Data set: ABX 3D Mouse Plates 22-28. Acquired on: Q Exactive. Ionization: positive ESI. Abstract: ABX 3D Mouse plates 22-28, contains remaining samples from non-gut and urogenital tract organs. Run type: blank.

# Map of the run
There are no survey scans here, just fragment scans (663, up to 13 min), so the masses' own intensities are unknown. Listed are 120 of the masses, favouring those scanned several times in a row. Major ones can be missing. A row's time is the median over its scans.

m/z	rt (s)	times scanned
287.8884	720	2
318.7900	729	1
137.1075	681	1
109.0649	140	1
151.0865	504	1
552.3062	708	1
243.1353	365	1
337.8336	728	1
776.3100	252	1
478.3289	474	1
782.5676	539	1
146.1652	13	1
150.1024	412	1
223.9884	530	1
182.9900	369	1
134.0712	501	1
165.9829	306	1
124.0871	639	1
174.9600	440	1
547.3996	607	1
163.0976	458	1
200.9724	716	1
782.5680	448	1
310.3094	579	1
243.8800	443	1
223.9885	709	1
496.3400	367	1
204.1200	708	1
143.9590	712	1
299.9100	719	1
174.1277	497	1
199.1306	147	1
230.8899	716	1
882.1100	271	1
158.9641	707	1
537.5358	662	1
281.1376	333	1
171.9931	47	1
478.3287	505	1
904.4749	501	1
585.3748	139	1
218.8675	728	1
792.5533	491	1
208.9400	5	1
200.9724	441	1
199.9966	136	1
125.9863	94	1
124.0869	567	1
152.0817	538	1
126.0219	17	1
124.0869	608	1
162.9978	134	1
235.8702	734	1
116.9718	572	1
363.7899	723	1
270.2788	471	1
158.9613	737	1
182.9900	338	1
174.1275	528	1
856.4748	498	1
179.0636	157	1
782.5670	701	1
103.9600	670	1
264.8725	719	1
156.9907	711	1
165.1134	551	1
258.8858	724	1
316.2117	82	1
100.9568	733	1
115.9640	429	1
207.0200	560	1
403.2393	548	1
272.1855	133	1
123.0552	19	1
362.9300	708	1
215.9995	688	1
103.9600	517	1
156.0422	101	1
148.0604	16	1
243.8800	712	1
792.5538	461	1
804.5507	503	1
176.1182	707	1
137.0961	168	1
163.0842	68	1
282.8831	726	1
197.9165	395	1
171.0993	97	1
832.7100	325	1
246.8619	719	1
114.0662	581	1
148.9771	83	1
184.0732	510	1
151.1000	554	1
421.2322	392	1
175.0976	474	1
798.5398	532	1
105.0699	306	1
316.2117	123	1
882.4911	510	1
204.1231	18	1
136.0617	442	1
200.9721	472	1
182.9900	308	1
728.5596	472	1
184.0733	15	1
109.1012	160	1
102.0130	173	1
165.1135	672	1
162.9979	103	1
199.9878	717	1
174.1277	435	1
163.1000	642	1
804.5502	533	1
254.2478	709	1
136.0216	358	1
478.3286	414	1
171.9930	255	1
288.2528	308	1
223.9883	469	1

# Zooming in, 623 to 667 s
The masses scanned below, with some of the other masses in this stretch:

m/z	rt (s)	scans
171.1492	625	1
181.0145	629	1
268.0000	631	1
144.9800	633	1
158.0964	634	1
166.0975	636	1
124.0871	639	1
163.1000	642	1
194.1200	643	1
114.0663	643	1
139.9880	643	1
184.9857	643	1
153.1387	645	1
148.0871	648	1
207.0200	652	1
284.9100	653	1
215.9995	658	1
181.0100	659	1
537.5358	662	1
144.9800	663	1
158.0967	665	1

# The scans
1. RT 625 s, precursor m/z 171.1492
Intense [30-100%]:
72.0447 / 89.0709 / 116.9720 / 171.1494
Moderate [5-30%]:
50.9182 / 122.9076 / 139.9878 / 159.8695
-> Tentatively 3-Cyclohexyl-1,1-dimethylurea, CN(C)C(=O)NC1CCCCC1 (C9H18N2O, [M+H]+). Estimated probability 0.56.
Structure candidates for C9H18N2O [M+H]+, most likely first:
- 3-Cyclohexyl-1,1-dimethylurea, CN(C)C(=O)NC1CCCCC1 (56%)
- not listed (44%)
Peak formulas, by exact mass:
- 171.1494: C9H19N2O+ precursor
- 89.0709: C3H9N2O+
- 72.0447: C3H6NO+

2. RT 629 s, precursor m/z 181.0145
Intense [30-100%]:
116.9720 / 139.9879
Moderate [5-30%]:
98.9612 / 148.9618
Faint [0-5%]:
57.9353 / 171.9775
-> Likely inorganic or metal-containing ion. Estimated probability 0.80.

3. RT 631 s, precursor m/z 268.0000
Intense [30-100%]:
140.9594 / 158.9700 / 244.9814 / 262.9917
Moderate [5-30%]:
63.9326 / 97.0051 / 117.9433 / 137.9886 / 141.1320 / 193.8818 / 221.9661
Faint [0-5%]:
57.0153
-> Likely inorganic or metal-containing ion. Estimated probability 0.80.

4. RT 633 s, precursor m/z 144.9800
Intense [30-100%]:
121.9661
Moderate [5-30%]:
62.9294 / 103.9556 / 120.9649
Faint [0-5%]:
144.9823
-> Likely inorganic or metal-containing ion. Estimated probability 0.80.

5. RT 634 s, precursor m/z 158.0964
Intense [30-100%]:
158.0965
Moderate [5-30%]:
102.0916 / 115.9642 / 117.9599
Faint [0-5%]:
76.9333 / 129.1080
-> Likely inorganic or metal-containing ion. A better scan would help confirm this. Estimated probability 0.78.

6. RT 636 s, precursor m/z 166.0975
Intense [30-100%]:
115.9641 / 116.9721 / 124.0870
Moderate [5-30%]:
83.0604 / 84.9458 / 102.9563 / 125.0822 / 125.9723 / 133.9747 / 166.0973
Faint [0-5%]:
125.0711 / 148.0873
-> Ion formula C8H12N3O+; adduct and structure open. A better scan would help confirm this. Much of the strong signal is not assigned to this ion.

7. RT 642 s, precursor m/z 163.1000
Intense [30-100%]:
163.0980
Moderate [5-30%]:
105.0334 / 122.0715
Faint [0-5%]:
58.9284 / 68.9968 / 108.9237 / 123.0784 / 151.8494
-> Tentative composition C8H11N4+.

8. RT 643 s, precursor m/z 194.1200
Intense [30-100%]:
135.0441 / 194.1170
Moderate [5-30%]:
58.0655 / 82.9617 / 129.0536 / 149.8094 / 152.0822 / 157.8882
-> Likely formula C11H15NO2 ([M+H]+, ion C11H16NO2+). Estimated probability 0.83.
Peak formulas, by exact mass:
- 194.1170: C11H16NO2+ precursor
- 135.0441: C8H7O2+
- 58.0655: C3H8N+

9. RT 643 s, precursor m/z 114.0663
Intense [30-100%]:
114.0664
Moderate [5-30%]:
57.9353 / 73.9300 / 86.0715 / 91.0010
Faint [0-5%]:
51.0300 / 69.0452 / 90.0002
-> Likely formula C4H7N3O ([M+H]+, ion C4H8N3O+).

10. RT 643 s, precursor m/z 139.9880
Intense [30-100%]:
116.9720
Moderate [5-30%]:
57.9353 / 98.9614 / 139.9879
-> Likely inorganic or metal-containing ion. Estimated probability 0.80.

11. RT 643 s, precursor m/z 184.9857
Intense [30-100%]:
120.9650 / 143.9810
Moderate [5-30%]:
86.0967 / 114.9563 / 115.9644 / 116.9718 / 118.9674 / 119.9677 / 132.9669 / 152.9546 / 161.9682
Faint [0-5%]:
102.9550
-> Likely inorganic or metal-containing ion. Estimated probability 0.80.

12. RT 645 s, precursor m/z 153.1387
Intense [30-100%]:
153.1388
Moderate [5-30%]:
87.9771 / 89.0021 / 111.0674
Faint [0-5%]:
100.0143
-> Tentative composition C9H17N2+. A better scan would help confirm this.

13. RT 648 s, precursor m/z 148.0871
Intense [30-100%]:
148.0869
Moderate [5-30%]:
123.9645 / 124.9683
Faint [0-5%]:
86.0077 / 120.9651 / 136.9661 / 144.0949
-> Ion formula C8H10N3+; adduct and structure open. A better scan would help confirm this.

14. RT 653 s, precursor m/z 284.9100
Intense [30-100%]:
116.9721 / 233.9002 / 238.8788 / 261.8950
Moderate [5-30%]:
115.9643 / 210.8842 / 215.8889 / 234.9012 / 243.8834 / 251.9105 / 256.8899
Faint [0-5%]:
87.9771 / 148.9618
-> Likely inorganic or metal-containing ion. Estimated probability 0.80.

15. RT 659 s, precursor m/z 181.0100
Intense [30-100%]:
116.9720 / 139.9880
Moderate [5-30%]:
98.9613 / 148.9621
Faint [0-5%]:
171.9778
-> Likely inorganic or metal-containing ion. Estimated probability 0.80.

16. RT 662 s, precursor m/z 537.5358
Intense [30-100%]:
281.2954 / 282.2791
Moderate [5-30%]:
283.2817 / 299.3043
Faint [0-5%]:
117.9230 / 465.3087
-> [M+H]+ of C34H68N2O2; a weak lead is N-[2-(hexadecanoylamino)ethyl]hexadecanamide, CCCCCCCCCCCCCCCC(=O)NCCNC(=O)CCCCCCCCCCCCCCC or something close to it. Estimated probability 0.68.
Peak formulas, by exact mass:
- 282.2791: C18H36NO+
- 281.2954: C18H37N2+

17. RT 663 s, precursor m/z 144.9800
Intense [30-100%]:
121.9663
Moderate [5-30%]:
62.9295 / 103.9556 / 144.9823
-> Likely inorganic or metal-containing ion. A better scan would help confirm this. Estimated probability 0.78.

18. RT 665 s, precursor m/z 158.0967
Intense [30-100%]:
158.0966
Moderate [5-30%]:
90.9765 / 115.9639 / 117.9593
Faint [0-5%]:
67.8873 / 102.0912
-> Likely inorganic or metal-containing ion. Estimated probability 0.80.

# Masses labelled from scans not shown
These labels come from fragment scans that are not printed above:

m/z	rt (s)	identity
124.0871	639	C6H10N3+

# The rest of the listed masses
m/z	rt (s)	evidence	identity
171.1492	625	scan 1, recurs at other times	tentatively 3-Cyclohexyl-1,1-dimethylurea, C9H18N2O [M+H]+ (perhaps background, or a peak's tail)
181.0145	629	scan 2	probably an inorganic or metal-containing ion
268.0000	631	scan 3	probably an inorganic or metal-containing ion
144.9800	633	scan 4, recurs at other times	probably an inorganic or metal-containing ion (perhaps background, or a peak's tail)
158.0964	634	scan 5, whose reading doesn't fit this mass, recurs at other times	unknown (perhaps background, or a peak's tail)
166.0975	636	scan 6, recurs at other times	probably C8H12N3O+ (the spectrum may be mixed) (perhaps background, or a peak's tail)
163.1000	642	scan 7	tentatively C8H11N4+
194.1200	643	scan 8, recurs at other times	probably C11H15NO2 [M+H]+ (perhaps background, or a peak's tail)
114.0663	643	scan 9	probably C4H7N3O [M+H]+
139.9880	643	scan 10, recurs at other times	probably an inorganic or metal-containing ion (perhaps background, or a peak's tail)
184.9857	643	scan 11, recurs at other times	probably an inorganic or metal-containing ion (perhaps background, or a peak's tail)
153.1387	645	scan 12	tentatively C9H17N2+
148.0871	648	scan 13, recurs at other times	probably C8H10N3+ (perhaps background, or a peak's tail)
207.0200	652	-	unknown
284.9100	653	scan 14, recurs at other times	probably an inorganic or metal-containing ion (perhaps background, or a peak's tail)
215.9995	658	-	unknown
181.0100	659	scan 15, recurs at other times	probably an inorganic or metal-containing ion (perhaps background, or a peak's tail)
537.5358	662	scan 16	tentatively N-[2-(hexadecanoylamino)ethyl]hexadecanamide or an isomer, C34H68N2O2 [M+H]+, usually a lab contaminant
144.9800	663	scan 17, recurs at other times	probably an inorganic or metal-containing ion (perhaps background, or a peak's tail)
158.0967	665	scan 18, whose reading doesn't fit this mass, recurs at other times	unknown (perhaps background, or a peak's tail)